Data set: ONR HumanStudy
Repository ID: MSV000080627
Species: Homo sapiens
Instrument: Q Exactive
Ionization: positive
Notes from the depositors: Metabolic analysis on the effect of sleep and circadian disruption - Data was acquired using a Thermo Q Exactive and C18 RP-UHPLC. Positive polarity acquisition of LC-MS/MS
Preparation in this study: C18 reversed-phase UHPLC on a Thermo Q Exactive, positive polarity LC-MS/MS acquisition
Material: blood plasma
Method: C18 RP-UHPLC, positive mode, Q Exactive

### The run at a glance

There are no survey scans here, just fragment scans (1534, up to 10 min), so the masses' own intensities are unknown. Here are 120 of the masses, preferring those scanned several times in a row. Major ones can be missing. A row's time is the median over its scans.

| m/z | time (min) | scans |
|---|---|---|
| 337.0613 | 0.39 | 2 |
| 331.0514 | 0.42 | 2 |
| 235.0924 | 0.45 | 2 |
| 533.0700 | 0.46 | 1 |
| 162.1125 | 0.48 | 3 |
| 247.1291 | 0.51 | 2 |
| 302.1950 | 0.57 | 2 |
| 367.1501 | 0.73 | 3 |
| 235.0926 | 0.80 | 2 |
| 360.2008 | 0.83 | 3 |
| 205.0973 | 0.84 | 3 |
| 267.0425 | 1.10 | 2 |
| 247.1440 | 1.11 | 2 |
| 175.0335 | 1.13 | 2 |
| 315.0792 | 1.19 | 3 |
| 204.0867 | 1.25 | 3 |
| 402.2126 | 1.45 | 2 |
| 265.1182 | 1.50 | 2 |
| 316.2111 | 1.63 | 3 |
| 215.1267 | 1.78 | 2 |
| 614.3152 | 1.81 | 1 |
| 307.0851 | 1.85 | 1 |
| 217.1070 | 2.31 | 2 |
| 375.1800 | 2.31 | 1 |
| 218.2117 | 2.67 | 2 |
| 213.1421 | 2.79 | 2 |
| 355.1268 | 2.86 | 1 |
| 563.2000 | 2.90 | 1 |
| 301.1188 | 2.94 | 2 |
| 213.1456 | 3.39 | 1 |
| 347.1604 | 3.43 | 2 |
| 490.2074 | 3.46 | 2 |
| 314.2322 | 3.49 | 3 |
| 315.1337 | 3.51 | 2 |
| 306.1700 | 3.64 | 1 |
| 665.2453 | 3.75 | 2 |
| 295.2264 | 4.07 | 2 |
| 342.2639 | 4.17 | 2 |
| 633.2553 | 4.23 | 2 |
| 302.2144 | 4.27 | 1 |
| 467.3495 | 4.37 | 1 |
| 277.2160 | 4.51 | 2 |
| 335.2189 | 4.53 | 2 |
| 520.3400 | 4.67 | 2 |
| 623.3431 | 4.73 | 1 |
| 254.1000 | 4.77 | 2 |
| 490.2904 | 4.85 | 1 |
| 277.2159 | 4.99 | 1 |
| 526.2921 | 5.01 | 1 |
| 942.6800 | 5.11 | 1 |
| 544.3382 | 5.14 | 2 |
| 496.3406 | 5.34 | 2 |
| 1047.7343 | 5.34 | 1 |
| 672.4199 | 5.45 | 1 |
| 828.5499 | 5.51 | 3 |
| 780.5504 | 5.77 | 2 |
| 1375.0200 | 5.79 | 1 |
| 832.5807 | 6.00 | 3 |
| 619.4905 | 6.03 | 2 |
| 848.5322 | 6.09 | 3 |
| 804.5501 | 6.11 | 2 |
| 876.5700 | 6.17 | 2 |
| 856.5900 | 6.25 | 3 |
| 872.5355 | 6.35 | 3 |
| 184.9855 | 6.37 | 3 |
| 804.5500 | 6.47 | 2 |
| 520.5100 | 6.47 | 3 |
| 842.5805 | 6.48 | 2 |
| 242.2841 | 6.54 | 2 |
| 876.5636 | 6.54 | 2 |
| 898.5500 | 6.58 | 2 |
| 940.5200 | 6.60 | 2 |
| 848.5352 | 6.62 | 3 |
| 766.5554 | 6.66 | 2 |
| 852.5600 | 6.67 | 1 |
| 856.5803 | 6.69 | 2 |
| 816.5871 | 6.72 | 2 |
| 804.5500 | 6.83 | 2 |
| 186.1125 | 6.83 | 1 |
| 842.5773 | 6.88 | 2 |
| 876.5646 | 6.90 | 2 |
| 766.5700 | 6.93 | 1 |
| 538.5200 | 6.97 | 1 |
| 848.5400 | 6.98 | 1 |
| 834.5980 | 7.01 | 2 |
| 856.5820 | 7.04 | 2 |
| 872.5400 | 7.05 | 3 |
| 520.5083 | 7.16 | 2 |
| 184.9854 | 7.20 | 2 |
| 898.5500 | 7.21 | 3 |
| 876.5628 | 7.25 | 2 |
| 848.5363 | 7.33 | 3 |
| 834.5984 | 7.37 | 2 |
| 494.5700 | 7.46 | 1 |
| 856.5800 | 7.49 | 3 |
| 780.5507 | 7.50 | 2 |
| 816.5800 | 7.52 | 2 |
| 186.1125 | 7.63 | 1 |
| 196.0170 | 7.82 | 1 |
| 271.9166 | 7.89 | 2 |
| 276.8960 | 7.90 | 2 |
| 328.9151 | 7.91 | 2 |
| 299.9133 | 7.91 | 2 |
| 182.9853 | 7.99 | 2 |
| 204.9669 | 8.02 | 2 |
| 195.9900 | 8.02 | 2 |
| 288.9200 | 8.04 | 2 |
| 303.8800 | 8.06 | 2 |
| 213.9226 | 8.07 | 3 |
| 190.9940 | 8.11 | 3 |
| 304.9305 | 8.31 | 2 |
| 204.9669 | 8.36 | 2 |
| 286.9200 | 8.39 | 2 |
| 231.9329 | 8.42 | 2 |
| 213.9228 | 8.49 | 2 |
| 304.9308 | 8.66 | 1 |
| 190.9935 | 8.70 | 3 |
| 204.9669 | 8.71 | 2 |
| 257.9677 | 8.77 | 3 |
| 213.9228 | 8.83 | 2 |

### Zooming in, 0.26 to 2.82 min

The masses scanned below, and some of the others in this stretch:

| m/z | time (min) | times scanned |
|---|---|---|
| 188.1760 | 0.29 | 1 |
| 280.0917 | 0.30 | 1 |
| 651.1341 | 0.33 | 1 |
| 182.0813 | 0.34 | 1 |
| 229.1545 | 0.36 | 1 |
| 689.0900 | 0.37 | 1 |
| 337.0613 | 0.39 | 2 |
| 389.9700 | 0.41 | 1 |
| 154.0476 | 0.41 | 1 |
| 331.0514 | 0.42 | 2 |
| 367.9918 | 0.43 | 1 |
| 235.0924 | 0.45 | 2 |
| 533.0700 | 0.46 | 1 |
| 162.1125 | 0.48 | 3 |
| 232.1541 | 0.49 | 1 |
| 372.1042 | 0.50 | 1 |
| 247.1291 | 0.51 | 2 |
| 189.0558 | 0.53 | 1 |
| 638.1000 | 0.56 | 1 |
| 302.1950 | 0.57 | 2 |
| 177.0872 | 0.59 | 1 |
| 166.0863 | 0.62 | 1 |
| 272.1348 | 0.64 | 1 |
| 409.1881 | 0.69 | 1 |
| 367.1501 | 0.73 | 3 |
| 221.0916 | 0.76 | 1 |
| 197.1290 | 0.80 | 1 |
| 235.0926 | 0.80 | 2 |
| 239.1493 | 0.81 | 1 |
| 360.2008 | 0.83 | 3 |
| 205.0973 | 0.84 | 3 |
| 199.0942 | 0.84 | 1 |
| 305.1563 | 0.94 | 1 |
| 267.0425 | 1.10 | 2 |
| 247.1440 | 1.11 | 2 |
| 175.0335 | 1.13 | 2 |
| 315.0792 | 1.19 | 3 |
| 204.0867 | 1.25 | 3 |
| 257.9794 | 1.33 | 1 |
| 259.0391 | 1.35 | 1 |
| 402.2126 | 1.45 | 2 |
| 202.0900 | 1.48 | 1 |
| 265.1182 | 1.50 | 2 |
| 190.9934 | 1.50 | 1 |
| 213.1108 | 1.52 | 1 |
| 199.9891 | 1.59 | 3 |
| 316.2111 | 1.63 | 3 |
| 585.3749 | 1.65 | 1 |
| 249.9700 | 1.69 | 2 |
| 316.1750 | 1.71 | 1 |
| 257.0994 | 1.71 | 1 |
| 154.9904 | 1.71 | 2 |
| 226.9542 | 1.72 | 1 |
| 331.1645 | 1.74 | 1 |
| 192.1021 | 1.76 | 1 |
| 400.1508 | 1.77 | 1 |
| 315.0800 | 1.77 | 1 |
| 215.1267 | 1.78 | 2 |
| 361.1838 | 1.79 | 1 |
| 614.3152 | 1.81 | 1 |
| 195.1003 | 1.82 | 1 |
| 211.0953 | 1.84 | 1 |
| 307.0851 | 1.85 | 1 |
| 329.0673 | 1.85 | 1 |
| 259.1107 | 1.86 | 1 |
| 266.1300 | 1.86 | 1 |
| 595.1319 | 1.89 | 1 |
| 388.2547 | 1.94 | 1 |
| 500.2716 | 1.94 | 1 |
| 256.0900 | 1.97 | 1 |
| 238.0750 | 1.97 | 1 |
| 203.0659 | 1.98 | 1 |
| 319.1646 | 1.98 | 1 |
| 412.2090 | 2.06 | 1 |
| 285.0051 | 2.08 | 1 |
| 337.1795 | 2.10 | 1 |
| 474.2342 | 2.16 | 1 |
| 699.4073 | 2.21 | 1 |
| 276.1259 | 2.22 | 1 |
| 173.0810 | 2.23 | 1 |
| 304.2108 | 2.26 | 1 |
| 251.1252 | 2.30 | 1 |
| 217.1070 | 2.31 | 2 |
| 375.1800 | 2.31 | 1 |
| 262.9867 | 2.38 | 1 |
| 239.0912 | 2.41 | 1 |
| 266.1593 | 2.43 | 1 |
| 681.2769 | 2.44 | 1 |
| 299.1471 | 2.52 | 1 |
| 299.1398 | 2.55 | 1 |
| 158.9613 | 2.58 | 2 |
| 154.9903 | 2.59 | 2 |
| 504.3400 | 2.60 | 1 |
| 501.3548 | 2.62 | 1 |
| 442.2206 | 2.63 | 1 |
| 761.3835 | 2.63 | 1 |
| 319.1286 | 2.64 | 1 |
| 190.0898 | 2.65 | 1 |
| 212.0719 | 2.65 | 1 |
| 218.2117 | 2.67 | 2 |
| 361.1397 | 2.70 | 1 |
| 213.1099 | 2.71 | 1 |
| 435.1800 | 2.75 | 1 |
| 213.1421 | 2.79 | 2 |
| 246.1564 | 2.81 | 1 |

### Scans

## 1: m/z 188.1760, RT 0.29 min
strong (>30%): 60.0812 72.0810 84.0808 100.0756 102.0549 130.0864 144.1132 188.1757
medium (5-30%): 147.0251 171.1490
Neutral losses: NH3 to 171.1490. Tentatively N1-Acetylspermidine, CC(=O)NCCCNCCCCN (C9H21N3O, [M+H]+). Class: Carboximidic acids and derivatives.
Possible structures for C9H21N3O [M+H]+ (probability): 56% N1-Acetylspermidine, CC(=O)NCCCNCCCCN | 3% N8-Acetylspermidine, CC(=O)NCCCCNCCCN | 41% something else

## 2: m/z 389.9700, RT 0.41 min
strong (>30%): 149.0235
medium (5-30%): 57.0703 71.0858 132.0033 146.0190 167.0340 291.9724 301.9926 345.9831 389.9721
By mass alone: 71.0858 C5H11+, 57.0703 C4H9+.

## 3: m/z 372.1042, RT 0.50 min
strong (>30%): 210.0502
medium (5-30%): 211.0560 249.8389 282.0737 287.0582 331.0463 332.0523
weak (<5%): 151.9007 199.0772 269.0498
The ion is C17H19NNaO7+. Another ion of the same compound would help confirm this.

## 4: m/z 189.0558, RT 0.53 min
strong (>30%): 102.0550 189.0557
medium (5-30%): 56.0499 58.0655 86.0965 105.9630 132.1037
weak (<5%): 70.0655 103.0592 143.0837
By mass alone: 58.0655 C3H8N+, 56.0499 C3H6N+.

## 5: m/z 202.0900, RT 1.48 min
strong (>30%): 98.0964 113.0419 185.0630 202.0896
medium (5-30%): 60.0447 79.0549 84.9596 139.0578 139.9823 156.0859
The ion is C9H16NO2S+. Class: Carboxylic acids and derivatives.

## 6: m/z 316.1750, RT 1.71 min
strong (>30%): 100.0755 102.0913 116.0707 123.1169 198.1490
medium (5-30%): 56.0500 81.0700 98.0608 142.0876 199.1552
By mass alone: 123.1169 C9H15+, 116.0707 C5H10NO2+, 98.0608 C5H8NO+, 81.0700 C6H9+, 56.0500 C3H6N+. Formula candidates: C15H26NO6+ 0.70.

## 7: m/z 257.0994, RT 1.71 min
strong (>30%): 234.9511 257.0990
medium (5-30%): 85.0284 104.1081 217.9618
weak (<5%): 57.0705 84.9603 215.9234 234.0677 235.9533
Ion formula probably C10H18NaO6+.

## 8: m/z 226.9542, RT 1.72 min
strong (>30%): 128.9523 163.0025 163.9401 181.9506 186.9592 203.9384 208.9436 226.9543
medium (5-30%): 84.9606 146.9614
Likely salt cluster ion.

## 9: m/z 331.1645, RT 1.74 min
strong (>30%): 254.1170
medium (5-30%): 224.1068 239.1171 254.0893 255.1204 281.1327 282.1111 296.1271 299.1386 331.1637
Neutral losses: CH4O to 299.1386, H2O + NH3 to 296.1271. C18H23N2O4+; most likely C18H22N2O4 as [M+H]+. No structure assigned.

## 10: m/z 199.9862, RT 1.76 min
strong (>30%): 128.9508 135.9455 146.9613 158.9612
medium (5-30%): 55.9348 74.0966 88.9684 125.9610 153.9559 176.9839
Likely inorganic or metal-containing ion.

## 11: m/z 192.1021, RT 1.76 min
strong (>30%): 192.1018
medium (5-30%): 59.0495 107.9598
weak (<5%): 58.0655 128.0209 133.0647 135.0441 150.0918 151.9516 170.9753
Neutral losses: C2H2O to 150.0918. Ion formula probably C11H14NO2+.

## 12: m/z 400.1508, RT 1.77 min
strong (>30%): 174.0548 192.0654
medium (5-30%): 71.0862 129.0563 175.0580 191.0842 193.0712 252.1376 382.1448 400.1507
Ion formula probably C20H22N3O6+.

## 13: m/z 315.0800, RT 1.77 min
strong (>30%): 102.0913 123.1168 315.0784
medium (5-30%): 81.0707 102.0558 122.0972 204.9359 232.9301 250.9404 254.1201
Likely EDTA, O=C(O)CN(CCN(CC(=O)O)CC(=O)O)CC(=O)O (C10H16N2O8, [M+Na]+). Class: Carboxylic acids and derivatives. This scan alone may not settle the call.
Possible structures for C10H16N2O8 [M+Na]+ (probability): 80% EDTA, O=C(O)CN(CCN(CC(=O)O)CC(=O)O)CC(=O)O | 4% O=CC(O)N(CCN(CC(=O)O)CC(=O)O)CC(=O)O | 16% something else

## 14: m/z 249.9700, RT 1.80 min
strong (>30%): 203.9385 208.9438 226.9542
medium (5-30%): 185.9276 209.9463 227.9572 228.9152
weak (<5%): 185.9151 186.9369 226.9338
Likely inorganic or metal-containing ion.

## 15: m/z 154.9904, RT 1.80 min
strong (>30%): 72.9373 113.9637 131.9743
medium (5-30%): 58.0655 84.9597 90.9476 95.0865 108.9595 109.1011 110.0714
Likely inorganic or metal-containing ion.

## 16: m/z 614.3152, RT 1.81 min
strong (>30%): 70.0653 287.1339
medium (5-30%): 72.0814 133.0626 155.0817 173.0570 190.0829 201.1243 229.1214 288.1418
The ion is C26H44N7O10+. Class: Carboxylic acids and derivatives.

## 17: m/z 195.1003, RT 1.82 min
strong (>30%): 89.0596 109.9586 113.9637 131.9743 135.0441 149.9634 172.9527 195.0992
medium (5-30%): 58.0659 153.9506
The ion is C11H15O3+. This scan alone may not settle the call. Some main peaks are unassigned, so the spectrum may be mixed.

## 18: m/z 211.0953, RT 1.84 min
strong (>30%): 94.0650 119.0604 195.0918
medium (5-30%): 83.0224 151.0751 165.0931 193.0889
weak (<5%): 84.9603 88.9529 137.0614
Ion formula probably C9H16NaO4+. This scan alone may not settle the call. Some main peaks are unassigned, so the spectrum may be mixed.

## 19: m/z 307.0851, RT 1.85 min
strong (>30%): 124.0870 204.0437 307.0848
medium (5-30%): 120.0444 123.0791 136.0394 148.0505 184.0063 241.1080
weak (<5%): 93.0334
Likely Cc1cc(C)nc(NS(=O)(=O)c2ccc(NC=O)cc2)n1 (C13H14N4O3S, [M+H]+).
Possible structures for C13H14N4O3S [M+H]+ (probability): 73% Cc1cc(C)nc(NS(=O)(=O)c2ccc(NC=O)cc2)n1 | 27% something else

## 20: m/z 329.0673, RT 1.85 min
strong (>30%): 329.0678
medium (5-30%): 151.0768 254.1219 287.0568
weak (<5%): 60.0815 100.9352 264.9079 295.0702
Elutes with scan 19, and together they fit one molecule, C13H14N4O3S, as [M+H]+ there and [M+Na]+ here. That would make the ion C13H14N4NaO3S+.

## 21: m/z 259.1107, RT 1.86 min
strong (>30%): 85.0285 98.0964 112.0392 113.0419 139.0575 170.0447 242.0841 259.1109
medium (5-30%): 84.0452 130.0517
Neutral losses: NH3 to 242.0841. By mass alone: 112.0392 C5H6NO2+, 98.0964 C6H12N+, 85.0285 C4H5O2+, 84.0452 C4H6NO+.

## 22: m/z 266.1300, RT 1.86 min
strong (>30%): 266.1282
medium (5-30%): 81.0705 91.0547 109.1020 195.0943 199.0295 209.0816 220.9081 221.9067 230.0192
Ion formula probably C16H16N3O+. This scan alone may not settle the call.

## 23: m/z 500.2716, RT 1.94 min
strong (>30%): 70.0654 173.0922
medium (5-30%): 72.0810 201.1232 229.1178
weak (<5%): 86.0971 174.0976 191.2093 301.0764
The ion is C22H38N5O8+.

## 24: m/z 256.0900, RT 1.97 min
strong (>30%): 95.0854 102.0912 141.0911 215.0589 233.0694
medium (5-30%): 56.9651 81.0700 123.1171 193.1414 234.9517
No confident match or formula.

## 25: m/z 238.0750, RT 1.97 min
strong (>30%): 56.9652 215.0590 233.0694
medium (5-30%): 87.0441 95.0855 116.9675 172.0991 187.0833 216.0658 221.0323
Likely metal adduct ion.

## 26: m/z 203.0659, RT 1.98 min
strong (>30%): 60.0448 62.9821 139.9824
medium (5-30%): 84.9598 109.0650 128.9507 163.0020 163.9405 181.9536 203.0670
By mass alone: 60.0448 C2H6NO+.

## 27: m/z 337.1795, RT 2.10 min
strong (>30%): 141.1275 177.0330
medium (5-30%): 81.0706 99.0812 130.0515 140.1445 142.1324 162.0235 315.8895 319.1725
By mass alone: 99.0812 C6H11O+, 81.0706 C6H9+.

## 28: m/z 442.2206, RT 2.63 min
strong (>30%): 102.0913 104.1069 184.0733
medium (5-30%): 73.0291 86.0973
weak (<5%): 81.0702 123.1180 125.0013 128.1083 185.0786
A weak lead: LPC 10:1;O2, C18H36NO9P, [M+H]+.

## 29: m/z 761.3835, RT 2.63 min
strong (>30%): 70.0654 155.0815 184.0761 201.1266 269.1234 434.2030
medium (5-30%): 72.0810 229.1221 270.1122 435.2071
By mass alone: 72.0810 C4H10N+, 70.0654 C4H8N+.

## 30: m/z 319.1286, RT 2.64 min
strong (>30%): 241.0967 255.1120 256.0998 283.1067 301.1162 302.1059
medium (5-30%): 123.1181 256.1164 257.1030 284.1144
Neutral losses: 2 H2O to 283.1067, CH2O2 + H2O to 255.1120. C16H19N2O5+; most likely C16H18N2O5 as [M+H]+. No structure assigned.
Possible structures for C16H18N2O5 [M+H]+ (probability): 16% C=CC1=C(C)C(=O)NC1=CC1(O)NC(=O)C(CCC(=O)O)=C1C | 15% C=CC1=C(C)C(=O)NC1(O)C=C1NC(=O)C(CCC(=O)O)=C1C | 12% C=CC1=C(C)C(O)(C=C2NC(=O)C(CCC(=O)O)=C2C)NC1=O | 12% C=CC1=C(C)C(=CC2(O)NC(=O)C(CCC(=O)O)=C2C)NC1=O | 45% something else

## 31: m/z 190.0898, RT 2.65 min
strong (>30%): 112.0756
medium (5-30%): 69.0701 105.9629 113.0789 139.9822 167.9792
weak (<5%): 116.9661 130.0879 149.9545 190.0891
C8H16NO2S+; most likely C8H15NO2S as [M+H]+. No structure assigned.

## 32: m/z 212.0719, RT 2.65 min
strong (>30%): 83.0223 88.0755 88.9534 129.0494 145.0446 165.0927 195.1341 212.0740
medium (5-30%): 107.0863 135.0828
Comes out with scan 31, and together they fit one molecule, C8H15NO2S, as [M+H]+ there and [M+Na]+ here. That would make the ion C8H15NNaO2S+.

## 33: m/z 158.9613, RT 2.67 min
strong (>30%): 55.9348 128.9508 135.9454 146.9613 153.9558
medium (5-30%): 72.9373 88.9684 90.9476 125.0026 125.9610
Likely salt cluster ion.

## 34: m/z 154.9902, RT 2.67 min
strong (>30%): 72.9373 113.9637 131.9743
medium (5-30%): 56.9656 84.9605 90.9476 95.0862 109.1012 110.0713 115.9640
Likely inorganic or metal-containing ion.

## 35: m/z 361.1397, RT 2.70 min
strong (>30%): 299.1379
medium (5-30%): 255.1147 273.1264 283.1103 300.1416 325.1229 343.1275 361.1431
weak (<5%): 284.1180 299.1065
C18H21N2O6+; most likely C18H20N2O6 as [M+H]+. No structure assigned. This scan alone may not settle the call.

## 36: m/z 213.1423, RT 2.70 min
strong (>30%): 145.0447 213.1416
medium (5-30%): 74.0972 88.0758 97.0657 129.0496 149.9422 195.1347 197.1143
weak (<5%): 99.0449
By mass alone: 74.0972 C4H12N+.

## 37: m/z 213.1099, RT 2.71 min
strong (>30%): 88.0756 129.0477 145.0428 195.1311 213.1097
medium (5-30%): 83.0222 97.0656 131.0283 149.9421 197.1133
Ion formula probably C9H18NaO4+. Another ion of the same compound would help confirm this.

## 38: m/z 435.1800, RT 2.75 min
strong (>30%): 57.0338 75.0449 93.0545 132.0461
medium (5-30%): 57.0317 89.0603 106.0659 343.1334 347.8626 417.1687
C21H27N2O8+; most likely C21H26N2O8 as [M+H]+. No structure assigned. Class: Benzene and substituted derivatives.
Possible structures for C21H26N2O8 [M+H]+ (probability): 22% O=C(Nc1ccc(Cc2ccc(NC(=O)OCC(O)CO)cc2)cc1)OCC(O)CO (in silico) | 8% O=C(Nc1ccc(Cc2ccc(NC(=O)OC(CO)CO)cc2)cc1)OC(CO)CO | 70% something else

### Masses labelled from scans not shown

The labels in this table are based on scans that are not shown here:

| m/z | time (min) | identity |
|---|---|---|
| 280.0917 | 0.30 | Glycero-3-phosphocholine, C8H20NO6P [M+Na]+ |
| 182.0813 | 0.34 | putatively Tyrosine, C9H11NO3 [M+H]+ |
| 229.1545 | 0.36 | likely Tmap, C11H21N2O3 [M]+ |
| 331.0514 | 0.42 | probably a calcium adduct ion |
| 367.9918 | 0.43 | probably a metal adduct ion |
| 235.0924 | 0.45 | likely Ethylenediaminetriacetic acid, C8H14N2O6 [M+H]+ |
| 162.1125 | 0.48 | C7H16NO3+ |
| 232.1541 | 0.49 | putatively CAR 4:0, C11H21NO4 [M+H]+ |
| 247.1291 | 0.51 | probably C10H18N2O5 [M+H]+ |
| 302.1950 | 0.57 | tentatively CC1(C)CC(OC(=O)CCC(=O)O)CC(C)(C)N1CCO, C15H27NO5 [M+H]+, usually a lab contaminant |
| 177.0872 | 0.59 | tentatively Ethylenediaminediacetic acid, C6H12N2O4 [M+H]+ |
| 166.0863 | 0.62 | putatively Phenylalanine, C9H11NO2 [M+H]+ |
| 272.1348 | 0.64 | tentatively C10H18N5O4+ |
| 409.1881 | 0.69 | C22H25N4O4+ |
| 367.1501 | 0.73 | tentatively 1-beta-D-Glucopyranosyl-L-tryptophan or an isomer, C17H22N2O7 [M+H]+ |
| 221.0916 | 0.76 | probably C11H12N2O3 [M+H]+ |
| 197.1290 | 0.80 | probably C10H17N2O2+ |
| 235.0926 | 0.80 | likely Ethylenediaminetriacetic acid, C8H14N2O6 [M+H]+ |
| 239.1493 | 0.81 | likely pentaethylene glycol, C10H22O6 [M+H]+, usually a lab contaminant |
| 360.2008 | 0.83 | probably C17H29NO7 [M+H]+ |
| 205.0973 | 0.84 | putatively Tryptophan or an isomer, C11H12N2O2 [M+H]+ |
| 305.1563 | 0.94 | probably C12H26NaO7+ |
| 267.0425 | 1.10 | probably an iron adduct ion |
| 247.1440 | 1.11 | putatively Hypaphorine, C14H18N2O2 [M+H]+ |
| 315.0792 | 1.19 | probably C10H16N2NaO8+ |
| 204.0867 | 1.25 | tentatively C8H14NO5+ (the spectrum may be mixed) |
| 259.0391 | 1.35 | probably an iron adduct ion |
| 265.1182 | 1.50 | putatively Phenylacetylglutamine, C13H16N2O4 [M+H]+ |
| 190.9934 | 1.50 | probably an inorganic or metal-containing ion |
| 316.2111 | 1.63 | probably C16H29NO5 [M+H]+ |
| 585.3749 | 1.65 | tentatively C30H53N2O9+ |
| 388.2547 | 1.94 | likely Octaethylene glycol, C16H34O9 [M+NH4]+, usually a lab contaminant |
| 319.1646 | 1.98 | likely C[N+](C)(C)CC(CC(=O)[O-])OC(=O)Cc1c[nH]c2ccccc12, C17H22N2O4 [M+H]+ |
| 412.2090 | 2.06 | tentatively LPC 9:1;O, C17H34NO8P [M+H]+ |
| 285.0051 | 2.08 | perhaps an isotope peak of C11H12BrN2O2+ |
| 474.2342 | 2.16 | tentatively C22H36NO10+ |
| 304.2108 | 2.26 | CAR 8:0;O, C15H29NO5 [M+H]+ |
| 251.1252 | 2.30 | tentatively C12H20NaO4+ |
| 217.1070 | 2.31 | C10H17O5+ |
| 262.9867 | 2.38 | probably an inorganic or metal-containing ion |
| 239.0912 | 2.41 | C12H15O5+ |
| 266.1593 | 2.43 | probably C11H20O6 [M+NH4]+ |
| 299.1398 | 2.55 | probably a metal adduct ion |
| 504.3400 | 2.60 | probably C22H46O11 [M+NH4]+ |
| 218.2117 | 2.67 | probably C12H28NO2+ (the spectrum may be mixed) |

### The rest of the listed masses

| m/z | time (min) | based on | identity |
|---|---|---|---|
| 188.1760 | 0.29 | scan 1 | tentatively N1-Acetylspermidine, C9H21N3O [M+H]+ |
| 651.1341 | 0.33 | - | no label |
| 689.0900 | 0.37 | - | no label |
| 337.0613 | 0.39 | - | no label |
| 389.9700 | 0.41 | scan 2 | no label |
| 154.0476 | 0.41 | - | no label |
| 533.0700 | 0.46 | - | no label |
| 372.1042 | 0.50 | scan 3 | probably C17H19NNaO7+ |
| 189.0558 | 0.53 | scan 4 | no label |
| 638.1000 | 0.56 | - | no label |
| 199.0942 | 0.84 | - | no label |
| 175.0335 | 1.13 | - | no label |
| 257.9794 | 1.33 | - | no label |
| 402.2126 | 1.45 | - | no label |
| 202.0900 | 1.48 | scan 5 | C9H16NO2S+ |
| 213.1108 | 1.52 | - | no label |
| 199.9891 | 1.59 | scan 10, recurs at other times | probably an inorganic or metal-containing ion (perhaps background, or a peak's tail) |
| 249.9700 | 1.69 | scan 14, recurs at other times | probably an inorganic or metal-containing ion (perhaps background, or a peak's tail) |
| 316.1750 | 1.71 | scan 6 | no label |
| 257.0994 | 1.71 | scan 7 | tentatively C10H18NaO6+ |
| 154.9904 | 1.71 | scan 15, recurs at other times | probably an inorganic or metal-containing ion (perhaps background, or a peak's tail) |
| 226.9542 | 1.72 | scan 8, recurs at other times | probably a salt cluster ion (perhaps background, or a peak's tail) |
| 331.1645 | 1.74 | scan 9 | probably C18H22N2O4 [M+H]+ |
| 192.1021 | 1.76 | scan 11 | tentatively C11H14NO2+ |
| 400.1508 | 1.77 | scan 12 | tentatively C20H22N3O6+ |
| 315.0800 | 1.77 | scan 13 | likely EDTA, C10H16N2O8 [M+Na]+, usually a lab contaminant |
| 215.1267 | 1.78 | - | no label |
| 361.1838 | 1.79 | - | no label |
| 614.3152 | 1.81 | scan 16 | C26H44N7O10+ |
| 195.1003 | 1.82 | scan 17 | probably C11H15O3+ (the spectrum may be mixed) |
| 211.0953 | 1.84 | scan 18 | tentatively C9H16NaO4+ (the spectrum may be mixed) |
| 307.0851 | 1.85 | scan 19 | likely Cc1cc(C)nc(NS(=O)(=O)c2ccc(NC=O)cc2)n1, C13H14N4O3S [M+H]+ |
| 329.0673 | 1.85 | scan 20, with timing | probably [M+Na]+ of the molecule that gives 307.0851 (likely Cc1cc(C)nc(NS(=O)(=O)c2ccc(NC=O)cc2)n1) |
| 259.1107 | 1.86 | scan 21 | no label |
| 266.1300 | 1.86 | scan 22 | tentatively C16H16N3O+ |
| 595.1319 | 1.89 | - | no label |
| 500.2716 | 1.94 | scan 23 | C22H38N5O8+ |
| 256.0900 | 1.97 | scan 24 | no label |
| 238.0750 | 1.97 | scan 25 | probably a metal adduct ion |
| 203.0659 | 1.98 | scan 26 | no label |
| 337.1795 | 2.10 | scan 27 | no label |
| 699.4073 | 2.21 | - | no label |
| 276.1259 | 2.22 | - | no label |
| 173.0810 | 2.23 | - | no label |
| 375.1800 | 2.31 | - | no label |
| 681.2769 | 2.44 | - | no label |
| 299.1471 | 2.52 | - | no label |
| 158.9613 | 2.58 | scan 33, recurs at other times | probably a salt cluster ion (perhaps background, or a peak's tail) |
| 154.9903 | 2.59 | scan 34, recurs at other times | probably an inorganic or metal-containing ion (perhaps background, or a peak's tail) |
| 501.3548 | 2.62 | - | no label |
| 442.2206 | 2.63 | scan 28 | tentatively LPC 10:1;O2, C18H36NO9P [M+H]+ |
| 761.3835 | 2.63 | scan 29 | no label |
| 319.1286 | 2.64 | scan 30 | probably C16H18N2O5 [M+H]+ |
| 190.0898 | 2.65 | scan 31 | probably C8H15NO2S [M+H]+ |
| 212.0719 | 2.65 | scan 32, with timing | probably [M+Na]+ of the molecule that gives 190.0898 (C8H15NO2S) |
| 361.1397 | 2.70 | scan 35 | probably C18H20N2O6 [M+H]+ |
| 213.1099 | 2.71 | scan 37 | tentatively C9H18NaO4+ |
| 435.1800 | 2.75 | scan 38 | probably C21H26N2O8 [M+H]+ |
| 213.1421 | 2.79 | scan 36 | no label |
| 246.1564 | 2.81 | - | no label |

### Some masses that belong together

- At 1.85 min, 2 masses probably come from one molecule, likely Cc1cc(C)nc(NS(=O)(=O)c2ccc(NC=O)cc2)n1 (C13H14N4O3S): 307.0851 [M+H]+ and 329.0673 [M+Na]+.
- At 2.65 min, 2 masses probably come from one molecule, C8H15NO2S: 190.0898 [M+H]+ and 212.0719 [M+Na]+.